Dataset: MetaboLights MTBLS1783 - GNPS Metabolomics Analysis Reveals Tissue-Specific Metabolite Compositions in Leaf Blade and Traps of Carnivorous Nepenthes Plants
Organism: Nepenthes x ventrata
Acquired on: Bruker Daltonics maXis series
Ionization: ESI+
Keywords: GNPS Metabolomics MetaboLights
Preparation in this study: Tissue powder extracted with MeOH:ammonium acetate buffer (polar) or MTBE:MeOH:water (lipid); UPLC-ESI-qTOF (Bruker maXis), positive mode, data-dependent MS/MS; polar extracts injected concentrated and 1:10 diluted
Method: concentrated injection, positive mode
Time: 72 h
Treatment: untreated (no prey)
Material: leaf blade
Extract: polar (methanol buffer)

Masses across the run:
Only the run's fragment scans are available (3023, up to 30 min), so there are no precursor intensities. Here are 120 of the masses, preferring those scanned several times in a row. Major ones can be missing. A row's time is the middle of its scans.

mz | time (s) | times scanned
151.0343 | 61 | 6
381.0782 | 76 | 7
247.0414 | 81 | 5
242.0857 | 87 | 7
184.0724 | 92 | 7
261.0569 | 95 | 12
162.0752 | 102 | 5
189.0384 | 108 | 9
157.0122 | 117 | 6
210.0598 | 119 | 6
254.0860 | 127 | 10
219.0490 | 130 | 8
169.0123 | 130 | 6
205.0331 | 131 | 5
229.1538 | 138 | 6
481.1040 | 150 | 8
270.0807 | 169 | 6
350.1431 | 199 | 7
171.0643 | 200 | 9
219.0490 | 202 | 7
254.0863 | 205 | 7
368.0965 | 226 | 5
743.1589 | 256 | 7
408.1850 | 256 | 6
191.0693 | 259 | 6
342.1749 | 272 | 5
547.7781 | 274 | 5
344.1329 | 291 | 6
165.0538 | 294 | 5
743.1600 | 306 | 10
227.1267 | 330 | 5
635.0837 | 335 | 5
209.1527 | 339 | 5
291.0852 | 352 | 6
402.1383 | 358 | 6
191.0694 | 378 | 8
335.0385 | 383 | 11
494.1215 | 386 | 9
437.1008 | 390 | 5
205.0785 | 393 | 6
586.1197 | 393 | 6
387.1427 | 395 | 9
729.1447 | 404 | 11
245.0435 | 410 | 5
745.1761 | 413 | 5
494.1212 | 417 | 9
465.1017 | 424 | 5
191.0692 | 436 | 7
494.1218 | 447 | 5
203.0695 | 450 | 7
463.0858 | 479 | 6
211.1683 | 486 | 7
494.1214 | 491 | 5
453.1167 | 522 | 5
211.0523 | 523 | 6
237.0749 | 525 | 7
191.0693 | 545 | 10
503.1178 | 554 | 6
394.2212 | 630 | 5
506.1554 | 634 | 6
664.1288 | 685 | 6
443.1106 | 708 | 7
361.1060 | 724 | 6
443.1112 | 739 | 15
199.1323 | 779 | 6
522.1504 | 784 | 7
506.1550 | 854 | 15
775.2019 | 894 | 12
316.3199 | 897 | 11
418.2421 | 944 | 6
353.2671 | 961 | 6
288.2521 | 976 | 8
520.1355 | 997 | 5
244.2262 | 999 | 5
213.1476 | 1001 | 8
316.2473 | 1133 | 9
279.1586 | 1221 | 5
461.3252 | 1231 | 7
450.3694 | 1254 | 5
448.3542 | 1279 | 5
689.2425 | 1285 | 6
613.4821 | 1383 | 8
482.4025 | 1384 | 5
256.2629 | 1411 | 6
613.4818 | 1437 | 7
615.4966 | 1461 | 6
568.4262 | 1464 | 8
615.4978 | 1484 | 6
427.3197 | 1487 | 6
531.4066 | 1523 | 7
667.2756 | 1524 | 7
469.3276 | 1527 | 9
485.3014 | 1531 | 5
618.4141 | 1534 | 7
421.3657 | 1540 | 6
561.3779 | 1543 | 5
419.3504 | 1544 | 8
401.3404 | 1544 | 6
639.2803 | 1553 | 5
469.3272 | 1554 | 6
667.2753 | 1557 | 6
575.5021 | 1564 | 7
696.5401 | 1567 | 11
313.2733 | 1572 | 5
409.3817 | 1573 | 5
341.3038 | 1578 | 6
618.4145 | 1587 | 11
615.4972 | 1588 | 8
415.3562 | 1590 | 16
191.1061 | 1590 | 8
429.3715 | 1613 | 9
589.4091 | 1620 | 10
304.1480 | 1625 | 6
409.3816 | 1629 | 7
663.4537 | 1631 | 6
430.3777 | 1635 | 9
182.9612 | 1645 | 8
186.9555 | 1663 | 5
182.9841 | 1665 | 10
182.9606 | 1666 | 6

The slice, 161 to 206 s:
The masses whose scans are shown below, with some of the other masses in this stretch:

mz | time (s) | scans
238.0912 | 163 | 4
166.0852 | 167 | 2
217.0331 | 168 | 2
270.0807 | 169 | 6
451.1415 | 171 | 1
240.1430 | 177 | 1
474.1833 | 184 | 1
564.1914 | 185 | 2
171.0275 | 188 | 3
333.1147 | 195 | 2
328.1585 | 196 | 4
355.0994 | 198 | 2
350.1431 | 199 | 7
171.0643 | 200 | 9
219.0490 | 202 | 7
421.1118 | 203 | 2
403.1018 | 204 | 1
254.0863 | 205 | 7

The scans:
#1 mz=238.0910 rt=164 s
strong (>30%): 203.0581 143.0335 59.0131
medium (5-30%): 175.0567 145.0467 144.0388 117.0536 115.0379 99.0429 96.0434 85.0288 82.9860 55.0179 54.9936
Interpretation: Ion C8H16NO7+, likely [M+NH4]+ of C8H12O7; structure open. A better scan would help confirm this. Confidence 0.93.
Fragment ions: 55.0179 = C3H3O+ (C5H13NO6 lost); 59.0131 = C2H3O2+ (C6H13NO5 lost); 85.0288 = C4H5O2+ (C4H11NO5 lost); 99.0429 = C5H7O2+ (C3H9NO5 lost); 115.0379 = C5H7O3+ (C3H9NO4 lost); 117.0536 = C5H9O3+ (C3H7NO4 lost); 143.0335 = C6H7O4+

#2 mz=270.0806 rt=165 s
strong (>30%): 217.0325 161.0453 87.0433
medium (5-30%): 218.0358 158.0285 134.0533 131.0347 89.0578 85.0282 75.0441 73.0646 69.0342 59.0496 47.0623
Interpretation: Low-mass fragments fit 87.0433 C4H7O2+, 85.0282 C4H5O2+, 75.0441 C3H7O2+, 73.0646 C4H9O+, 59.0496 C3H7O+.

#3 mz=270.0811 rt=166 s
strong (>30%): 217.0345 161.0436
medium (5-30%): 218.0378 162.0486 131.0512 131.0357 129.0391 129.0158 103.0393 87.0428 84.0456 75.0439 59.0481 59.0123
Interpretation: Ion C8H16NO9+, likely [M+NH4]+ of C8H12O9; structure open. Confidence 0.89.
Fragment ions: 59.0123 = C2H3O2+; 59.0481 = C3H7O+; 75.0439 = C3H7O2+ (C5H9NO7 lost); 103.0393 = C4H7O3+ (C4H9NO6 lost); 161.0436 = C6H9O5+ (C2H7NO4 lost); 217.0345 = C8H9O7+ (2 H2O + NH3 lost)

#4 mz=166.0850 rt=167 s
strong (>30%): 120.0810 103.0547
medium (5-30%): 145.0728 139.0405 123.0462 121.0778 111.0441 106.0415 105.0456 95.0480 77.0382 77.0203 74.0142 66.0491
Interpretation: Ion C9H12NO2+, likely [M+H]+ of C9H11NO2; structure open. Confidence 0.89.
Candidates for C9H11NO2 [M+H]+, with the chance of each: Phenylalanine, NC(Cc1ccccc1)C(=O)O 0.10; none of these 0.90
Fragment ions: 77.0382 = C6H5+ (C3H7NO2 lost); 95.0480 = C6H7O+ (C3H5NO lost); 103.0547 = C8H7+ (CH5NO2 lost); 106.0415 = C7H6O+•; 111.0441 = C6H7O2+ (C3H5N lost); 120.0810 = C8H10N+ (CH2O2 lost)

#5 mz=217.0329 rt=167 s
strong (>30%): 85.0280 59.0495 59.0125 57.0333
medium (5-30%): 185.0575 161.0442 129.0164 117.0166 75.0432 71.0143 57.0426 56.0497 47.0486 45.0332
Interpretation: Elutes with scan 3, and together they fit one molecule, C8H12O9, as [M+NH4]+ there and [M+H-2H2O]+ here. The ion is then C8H9O7+.

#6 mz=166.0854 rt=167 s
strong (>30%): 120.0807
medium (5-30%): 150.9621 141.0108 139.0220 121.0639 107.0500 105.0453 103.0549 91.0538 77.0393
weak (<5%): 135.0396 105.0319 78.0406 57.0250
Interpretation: Ion C9H12NO2+, likely [M+H]+ of C9H11NO2; structure open. Confidence 0.97.
Candidates, with the chance of each: Phenylalanine, NC(Cc1ccccc1)C(=O)O as [M+H]+ 0.21; Cinnamic acid, O=C(O)C=Cc1ccccc1 as [M+NH4]+ 0.07; none of these 0.72
Fragment ions: 77.0393 = C6H5+ (C3H7NO2 lost); 91.0538 = C7H7+ (C2H5NO2 lost); 103.0549 = C8H7+ (CH5NO2 lost); 120.0807 = C8H10N+ (CH2O2 lost); 121.0639 = C8H9O+ (CH3NO lost)

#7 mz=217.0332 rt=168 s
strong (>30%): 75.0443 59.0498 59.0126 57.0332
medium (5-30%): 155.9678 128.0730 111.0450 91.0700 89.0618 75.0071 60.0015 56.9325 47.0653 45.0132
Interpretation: Appears at about the same time as scan 3, and together they fit one molecule, C8H12O9, as [M+NH4]+ there and [M+H-2H2O]+ here. The ion is then C8H9O7+.

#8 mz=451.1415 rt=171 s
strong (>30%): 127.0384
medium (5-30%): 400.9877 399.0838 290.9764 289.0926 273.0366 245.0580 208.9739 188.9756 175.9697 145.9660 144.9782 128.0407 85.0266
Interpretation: Ion formula probably C18H27O13+. A better scan would help confirm this. Confidence 0.72.
Candidates for C18H26O13 [M+H]+, with the chance of each: Cc1occc(=O)c1OC1OC(CO)C(OC2OC(CO)C(O)C(O)C2O)C(O)C1O 0.27; Cc1occc(=O)c1OC1OC(CO)C(O)C(OCC2OC(O)C(O)C(O)C2O)C1O 0.04; none of these 0.69
Fragment ions: 127.0384 = C6H7O3+; 245.0580 = C17H9O2+; 289.0926 = C12H17O8+ (C6H10O5 lost)

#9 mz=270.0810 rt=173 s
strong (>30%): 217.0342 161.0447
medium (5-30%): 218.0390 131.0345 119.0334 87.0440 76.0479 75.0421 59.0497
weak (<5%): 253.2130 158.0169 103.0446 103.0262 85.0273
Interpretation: Ion C8H16NO9+, likely [M+NH4]+ of C8H12O9; structure open. Confidence 0.90.
Fragment ions: 59.0497 = C3H7O+; 85.0273 = C4H5O2+ (C4H11NO7 lost); 87.0440 = C4H7O2+ (C4H9NO7 lost); 119.0334 = C4H7O4+ (C4H9NO5 lost); 131.0345 = C5H7O4+ (C3H9NO5 lost); 161.0447 = C6H9O5+ (C2H7NO4 lost); 217.0342 = C8H9O7+ (2 H2O + NH3 lost)

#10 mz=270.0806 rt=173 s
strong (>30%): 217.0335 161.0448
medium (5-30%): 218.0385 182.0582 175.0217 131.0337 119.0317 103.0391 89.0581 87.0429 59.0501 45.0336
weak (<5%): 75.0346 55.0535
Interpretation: Low-mass fragments fit 103.0391 C4H7O3+, 45.0336 C2H5O+.

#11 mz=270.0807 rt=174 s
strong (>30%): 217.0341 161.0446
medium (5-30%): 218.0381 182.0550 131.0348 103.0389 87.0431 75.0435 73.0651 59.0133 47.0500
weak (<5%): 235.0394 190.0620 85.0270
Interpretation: Ion C8H16NO9+, likely [M+NH4]+ of C8H12O9; structure open. Confidence 0.90.
Fragment ions: 59.0133 = C2H3O2+; 73.0651 = C4H9O+ (C4H7NO8 lost); 75.0435 = C3H7O2+ (C5H9NO7 lost); 87.0431 = C4H7O2+ (C4H9NO7 lost); 103.0389 = C4H7O3+ (C4H9NO6 lost); 161.0446 = C6H9O5+ (C2H7NO4 lost); 217.0341 = C8H9O7+ (2 H2O + NH3 lost)

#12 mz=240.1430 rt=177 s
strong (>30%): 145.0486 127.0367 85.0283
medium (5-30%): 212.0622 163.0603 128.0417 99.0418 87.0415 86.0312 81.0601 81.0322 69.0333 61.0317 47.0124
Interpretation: Ion formula probably C9H22NO6+. A better scan would help confirm this. Confidence 0.74.
Candidates for C9H18O6 [M+NH4]+, with the chance of each: 2-(hydroxymethyl)-6-propan-2-yloxyoxane-3,4,5-triol, CC(C)OC1OC(CO)C(O)C(O)C1O 0.23; 2-(hydroxymethyl)-6-propoxyoxane-3,4,5-triol, CCCOC1OC(CO)C(O)C(O)C1O 0.07; 6-(hydroxymethyl)-3-propoxyoxane-2,4,5-triol, CCCOC1C(O)OC(CO)C(O)C1O 0.03; none of these 0.67
Fragment ions: 47.0124 = CH3O2+ (C8H19NO4 lost); 69.0333 = C4H5O+; 85.0283 = C4H5O2+; 145.0486 = C6H9O4+; 163.0603 = C6H11O5+

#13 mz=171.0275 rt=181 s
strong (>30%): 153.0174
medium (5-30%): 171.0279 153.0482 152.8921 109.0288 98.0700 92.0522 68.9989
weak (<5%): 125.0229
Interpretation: Ion C7H7O5+, likely [M+H]+ of C7H6O5; structure open. Confidence 0.96.
Candidates for C7H6O5 [M+H]+, with the chance of each: Gallic acid, O=C(O)c1cc(O)c(O)c(O)c1 0.37; Phloroglucinol carboxylic acid, O=C(O)c1c(O)cc(O)cc1O 0.09; 2,3,4-Trihydroxybenzoic acid, O=C(O)c1ccc(O)c(O)c1O 0.03; none of these 0.51
Fragment ions: 109.0288 = C6H5O2+ (CH2O3 lost); 125.0229 = C6H5O3+ (CH2O2 lost); 153.0174 = C7H5O4+ (H2O lost); 171.0279 = C7H7O5+ precursor

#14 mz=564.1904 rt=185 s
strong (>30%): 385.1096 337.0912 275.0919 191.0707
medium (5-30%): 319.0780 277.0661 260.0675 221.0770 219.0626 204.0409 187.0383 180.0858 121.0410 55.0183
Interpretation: Low-mass fragments fit 55.0183 C3H3O+.

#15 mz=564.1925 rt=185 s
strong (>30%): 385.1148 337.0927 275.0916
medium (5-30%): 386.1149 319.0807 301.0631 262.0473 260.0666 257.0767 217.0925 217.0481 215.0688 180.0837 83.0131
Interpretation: Low-mass fragments fit 83.0131 C4H3O2+.

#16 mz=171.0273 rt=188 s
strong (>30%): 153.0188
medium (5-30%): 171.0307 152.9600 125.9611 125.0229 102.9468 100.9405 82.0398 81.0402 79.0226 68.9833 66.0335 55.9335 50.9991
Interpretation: Likely Phloroglucinol carboxylic acid, O=C(O)c1c(O)cc(O)cc1O (C7H6O5, [M+H]+). Confidence 0.70. Class: Benzene and substituted derivatives. A better scan would help confirm this.
Candidates for C7H6O5 [M+H]+, with the chance of each: Phloroglucinol carboxylic acid, O=C(O)c1c(O)cc(O)cc1O 0.70; 4-hydroxy-2-methyl-6-oxopyran-3-carboxylic acid, Cc1oc(=O)cc(O)c1C(=O)O 0.05; none of these 0.25
Fragment ions: 125.0229 = C6H5O3+ (CH2O2 lost); 153.0188 = C7H5O4+ (H2O lost)

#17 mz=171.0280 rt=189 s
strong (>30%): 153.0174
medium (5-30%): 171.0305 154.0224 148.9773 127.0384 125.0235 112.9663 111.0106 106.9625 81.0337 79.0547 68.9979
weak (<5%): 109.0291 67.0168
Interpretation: Ion C7H7O5+, likely [M+H]+ of C7H6O5; structure open. A better scan would help confirm this. Confidence 0.86.
Candidates for C7H6O5 [M+H]+, with the chance of each: Phloroglucinol carboxylic acid, O=C(O)c1c(O)cc(O)cc1O 0.25; 3,4-dihydroxy-5-oxocyclohexa-1,3-diene-1-carboxylic acid, O=C(O)C1=CC(O)=C(O)C(=O)C1 0.08; 5-hydroxy-2-methyl-4-oxopyran-3-carboxylic acid, Cc1occ(O)c(=O)c1C(=O)O 0.06; none of these 0.61
Fragment ions: 67.0168 = C4H3O+ (C3H4O4 lost); 68.9979 = C3HO2+ (C4H6O3 lost); 81.0337 = C5H5O+ (C2H2O4 lost); 109.0291 = C6H5O2+ (CH2O3 lost); 125.0235 = C6H5O3+ (CH2O2 lost); 127.0384 = C6H7O3+ (CO2 lost); 153.0174 = C7H5O4+ (H2O lost)

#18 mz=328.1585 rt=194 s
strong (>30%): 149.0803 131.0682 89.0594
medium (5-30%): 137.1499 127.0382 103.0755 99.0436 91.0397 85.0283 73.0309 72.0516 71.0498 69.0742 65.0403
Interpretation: Ion C12H26NO9+, likely [M+NH4]+ of C12H22O9; structure open. Confidence 0.94.
Fragment ions: 71.0498 = C4H7O+; 85.0283 = C4H5O2+; 89.0594 = C4H9O2+; 91.0397 = C3H7O3+; 99.0436 = C5H7O2+; 103.0755 = C5H11O2+; 127.0382 = C6H7O3+; 149.0803 = C6H13O4+ (C6H13NO5 lost)

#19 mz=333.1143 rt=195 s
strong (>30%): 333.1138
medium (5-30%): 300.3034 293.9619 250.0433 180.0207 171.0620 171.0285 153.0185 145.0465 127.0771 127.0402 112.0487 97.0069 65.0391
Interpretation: Comes out with scan 18, and the two masses fit one molecule, C12H22O9, as [M+NH4]+ there and [M+Na]+ here. That would make the ion C12H22NaO9+.
Fragment ions: 65.0391 = C5H5+; 145.0465 = C4H10NaO4+ (C8H12O5 lost); 153.0185 = C7H5O4+; 171.0285 = C7H7O5+; 171.0620 = C6H12NaO4+ (C6H10O5 lost); 333.1138 = C12H22NaO9+ precursor

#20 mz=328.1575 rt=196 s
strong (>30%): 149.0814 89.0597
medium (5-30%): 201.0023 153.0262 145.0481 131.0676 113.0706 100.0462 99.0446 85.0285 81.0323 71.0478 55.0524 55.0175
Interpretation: Low-mass fragments fit 113.0706 C5H9N2O+, 99.0446 C5H7O2+, 89.0597 C4H9O2+, 85.0285 C4H5O2+, 55.0175 C3H3O+. Possible markers: 89.0597 (polyethylene glycol unit).

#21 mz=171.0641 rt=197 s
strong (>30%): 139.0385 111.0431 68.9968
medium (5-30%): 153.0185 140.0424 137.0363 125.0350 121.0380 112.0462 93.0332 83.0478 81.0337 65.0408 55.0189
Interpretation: Ion C8H11O4+, likely [M+H]+ of C8H10O4; structure open. A better scan would help confirm this. Confidence 0.70.
Candidates for C8H10O4 [M+H]+, with the chance of each: COc1cc(O)cc(OC)c1O 0.28; 4,5-dimethoxybenzene-1,3-diol, COc1cc(O)cc(O)c1OC 0.03; none of these 0.69
Fragment ions: 68.9968 = C3HO2+ (C5H10O2 lost); 81.0337 = C5H5O+ (C3H6O3 lost); 93.0332 = C6H5O+ (C2H6O3 lost); 111.0431 = C6H7O2+ (C2H4O2 lost); 139.0385 = C7H7O3+ (CH4O lost)

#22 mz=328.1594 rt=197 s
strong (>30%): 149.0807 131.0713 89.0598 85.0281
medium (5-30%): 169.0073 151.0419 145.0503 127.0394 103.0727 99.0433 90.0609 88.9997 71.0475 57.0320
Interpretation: Low-mass fragments fit 127.0394 C6H7O3+, 89.0598 C4H9O2+, 85.0281 C4H5O2+. Possible markers: 89.0598 (polyethylene glycol unit).

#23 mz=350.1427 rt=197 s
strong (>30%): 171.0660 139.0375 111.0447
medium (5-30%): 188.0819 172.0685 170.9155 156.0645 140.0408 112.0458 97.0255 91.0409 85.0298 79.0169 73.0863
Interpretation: Ion formula probably C12H25NNaO9+. This ion alone may not settle the call.

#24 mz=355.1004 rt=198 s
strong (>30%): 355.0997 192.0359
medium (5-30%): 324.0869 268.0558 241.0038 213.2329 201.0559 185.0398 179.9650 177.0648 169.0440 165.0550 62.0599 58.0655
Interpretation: Ion formula probably C14H20NaO9+. A better scan would help confirm this.

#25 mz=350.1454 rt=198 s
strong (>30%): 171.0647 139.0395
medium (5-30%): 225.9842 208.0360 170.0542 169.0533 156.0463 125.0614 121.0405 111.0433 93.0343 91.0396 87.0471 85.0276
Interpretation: Low-mass fragments fit 139.0395 C7H7O3+, 91.0396 C3H7O3+, 85.0276 C4H5O2+.

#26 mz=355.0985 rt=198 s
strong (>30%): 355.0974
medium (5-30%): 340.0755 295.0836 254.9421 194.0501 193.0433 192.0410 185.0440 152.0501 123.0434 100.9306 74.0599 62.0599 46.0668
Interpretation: Ion C14H20NaO9+, likely [M+Na]+ of C14H20O9; structure open.

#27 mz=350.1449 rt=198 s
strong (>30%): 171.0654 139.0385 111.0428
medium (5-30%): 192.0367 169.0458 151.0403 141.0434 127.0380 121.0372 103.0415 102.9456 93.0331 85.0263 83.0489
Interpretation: Comes out with scan 26, and the two masses fit one molecule, C14H20O9, as [M+Na]+ there and [M+NH4]+ here. The ion is then C14H24NO9+.
Candidates for C14H20O9 [M+NH4]+, with the chance of each: Koaburaside, COc1cc(OC2OC(CO)C(O)C(O)C2O)cc(OC)c1O 0.18; COc1ccc(O)c(OC2OC(CO)C(O)C(O)C2O)c1OC 0.06; COc1cc(OC2OC(CO)C(O)C(O)C2O)cc(O)c1OC 0.05; Leonuriside A, COc1cc(O)cc(OC)c1OC1OC(CO)C(O)C(O)C1O 0.03; none of these 0.68
Fragment ions: 83.0489 = C5H7O+; 93.0331 = C6H5O+; 111.0428 = C6H7O2+; 127.0380 = C6H7O3+; 139.0385 = C7H7O3+; 171.0654 = C8H11O4+ (C6H13NO5 lost)

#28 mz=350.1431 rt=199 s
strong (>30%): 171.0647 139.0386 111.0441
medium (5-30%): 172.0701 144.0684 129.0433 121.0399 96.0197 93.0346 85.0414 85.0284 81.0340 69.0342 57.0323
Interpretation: Elutes with scan 26, and the two masses fit one molecule, C14H20O9, as [M+Na]+ there and [M+NH4]+ here. The ion is then C14H24NO9+.
Candidates for C14H20O9 [M+NH4]+, with the chance of each: Koaburaside, COc1cc(OC2OC(CO)C(O)C(O)C2O)cc(OC)c1O 0.20; COc1ccc(O)c(OC2OC(CO)C(O)C(O)C2O)c1OC 0.07; COc1cc(OC2OC(CO)C(O)C(O)C2O)cc(O)c1OC 0.05; Leonuriside A, COc1cc(O)cc(OC)c1OC1OC(CO)C(O)C(O)C1O 0.04; none of these 0.64
Fragment ions: 69.0342 = C4H5O+; 81.0340 = C5H5O+; 85.0284 = C4H5O2+; 96.0197 = C5H4O2+•; 111.0441 = C6H7O2+; 139.0386 = C7H7O3+; 171.0647 = C8H11O4+ (C6H13NO5 lost)

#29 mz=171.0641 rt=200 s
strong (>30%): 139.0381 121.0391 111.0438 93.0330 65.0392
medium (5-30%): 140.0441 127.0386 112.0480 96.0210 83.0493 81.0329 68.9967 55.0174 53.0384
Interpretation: Ion formula C8H11O4+; adduct and structure open. Confidence 1.00. Class: Phenols. Possibly formed in the source.
Fragment ions: 53.0384 = C4H5+ (C4H6O4 lost); 55.0174 = C3H3O+ (C5H8O3 lost); 65.0392 = C5H5+ (C3H6O4 lost); 68.9967 = C3HO2+ (C5H10O2 lost); 81.0329 = C5H5O+ (C3H6O3 lost); 83.0493 = C5H7O+ (C3H4O3 lost); 93.0330 = C6H5O+ (C2H6O3 lost); 96.0210 = C5H4O2+•; 111.0438 = C6H7O2+ (C2H4O2 lost); 127.0386 = C6H7O3+ (C2H4O lost); 139.0381 = C7H7O3+ (CH4O lost)

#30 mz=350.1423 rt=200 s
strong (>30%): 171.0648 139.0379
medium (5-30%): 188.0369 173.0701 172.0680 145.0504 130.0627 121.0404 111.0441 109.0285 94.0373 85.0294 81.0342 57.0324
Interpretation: Comes out with scan 26, and together they fit one molecule, C14H20O9, as [M+Na]+ there and [M+NH4]+ here. So this ion is probably C14H24NO9+.
Candidates for C14H20O9 [M+NH4]+, with the chance of each: Koaburaside, COc1cc(OC2OC(CO)C(O)C(O)C2O)cc(OC)c1O 0.28; COc1ccc(O)c(OC2OC(CO)C(O)C(O)C2O)c1OC 0.11; COc1cc(OC2OC(CO)C(O)C(O)C2O)cc(O)c1OC 0.08; COc1cccc(OOC2OC(CO)C(O)C(O)C2O)c1OC 0.03; none of these 0.50
Fragment ions: 57.0324 = C3H5O+; 81.0342 = C5H5O+; 109.0285 = C6H5O2+; 111.0441 = C6H7O2+; 139.0379 = C7H7O3+; 171.0648 = C8H11O4+ (C6H13NO5 lost)

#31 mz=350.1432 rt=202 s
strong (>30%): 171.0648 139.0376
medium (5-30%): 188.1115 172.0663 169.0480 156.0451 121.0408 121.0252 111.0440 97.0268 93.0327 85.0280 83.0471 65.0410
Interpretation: Appears at about the same time as scan 26, and the two masses fit one molecule, C14H20O9, as [M+Na]+ there and [M+NH4]+ here. The ion is then C14H24NO9+.
Candidates for C14H20O9 [M+NH4]+, with the chance of each: Koaburaside, COc1cc(OC2OC(CO)C(O)C(O)C2O)cc(OC)c1O 0.32; COc1ccc(O)c(OC2OC(CO)C(O)C(O)C2O)c1OC 0.07; Leonuriside A, COc1cc(O)cc(OC)c1OC1OC(CO)C(O)C(O)C1O 0.04; COc1cc(OC2OC(CO)C(O)C(O)C2O)cc(O)c1OC 0.04; none of these 0.53
Fragment ions: 85.0280 = C4H5O2+; 93.0327 = C6H5O+; 111.0440 = C6H7O2+; 171.0648 = C8H11O4+ (C6H13NO5 lost)

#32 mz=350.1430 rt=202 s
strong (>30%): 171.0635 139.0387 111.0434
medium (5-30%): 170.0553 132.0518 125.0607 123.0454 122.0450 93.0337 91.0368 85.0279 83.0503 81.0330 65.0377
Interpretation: Appears at about the same time as scan 26, and the two masses fit one molecule, C14H20O9, as [M+Na]+ there and [M+NH4]+ here. That would make the ion C14H24NO9+.

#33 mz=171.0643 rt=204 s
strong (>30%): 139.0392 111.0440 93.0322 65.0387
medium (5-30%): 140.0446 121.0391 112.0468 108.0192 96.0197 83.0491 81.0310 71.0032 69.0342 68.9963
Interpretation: Ion C8H11O4+, likely [M+H]+ of C8H10O4; structure open. A better scan would help confirm this. Confidence 0.86.
Fragment ions: 65.0387 = C5H5+ (C3H6O4 lost); 68.9963 = C3HO2+ (C5H10O2 lost); 69.0342 = C4H5O+ (C4H6O3 lost); 83.0491 = C5H7O+ (C3H4O3 lost); 96.0197 = C5H4O2+•; 111.0440 = C6H7O2+ (C2H4O2 lost); 139.0392 = C7H7O3+ (CH4O lost)

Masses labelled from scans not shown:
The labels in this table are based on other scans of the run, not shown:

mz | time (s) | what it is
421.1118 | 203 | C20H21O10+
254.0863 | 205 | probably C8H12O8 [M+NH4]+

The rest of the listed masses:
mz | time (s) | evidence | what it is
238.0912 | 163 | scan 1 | probably C8H12O7 [M+NH4]+
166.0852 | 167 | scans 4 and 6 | probably C9H11NO2 [M+H]+
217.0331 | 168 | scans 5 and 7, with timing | probably [M+H-2H2O]+ of the molecule that gives 270.0807 (C8H12O9)
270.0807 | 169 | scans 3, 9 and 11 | probably C8H12O9 [M+NH4]+
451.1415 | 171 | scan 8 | tentatively C18H27O13+
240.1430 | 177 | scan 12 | tentatively C9H22NO6+
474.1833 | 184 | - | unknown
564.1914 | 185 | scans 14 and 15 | unknown
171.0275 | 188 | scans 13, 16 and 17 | likely Phloroglucinol carboxylic acid, C7H6O5 [M+H]+
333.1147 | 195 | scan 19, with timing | probably [M+Na]+ of the molecule that gives 328.1585 (C12H22O9)
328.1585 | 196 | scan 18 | probably C12H22O9 [M+NH4]+
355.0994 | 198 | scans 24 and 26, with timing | probably [M+Na]+ of the molecule that gives 350.1431 (C14H20O9)
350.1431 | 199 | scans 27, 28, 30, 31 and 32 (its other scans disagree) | probably C14H20O9 [M+NH4]+
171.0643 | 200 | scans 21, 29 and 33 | probably C8H10O4 [M+H]+
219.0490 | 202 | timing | probably [M+H-H2O]+ of the molecule that gives 254.0863 (C8H12O8)
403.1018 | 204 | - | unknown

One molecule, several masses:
- At 169 s, 2 masses probably come from one molecule, C8H12O9: 270.0807 [M+NH4]+ and 217.0331 [M+H-2H2O]+.
- At 196 s, 2 masses probably come from one molecule, C12H22O9: 328.1585 [M+NH4]+ and 333.1147 [M+Na]+.
- At 199 s, 2 masses probably come from one molecule, C14H20O9: 350.1431 [M+NH4]+ and 355.0994 [M+Na]+.
- At 205 s, 2 masses probably come from one molecule, C8H12O8: 254.0863 [M+NH4]+ and 219.0490 [M+H-H2O]+.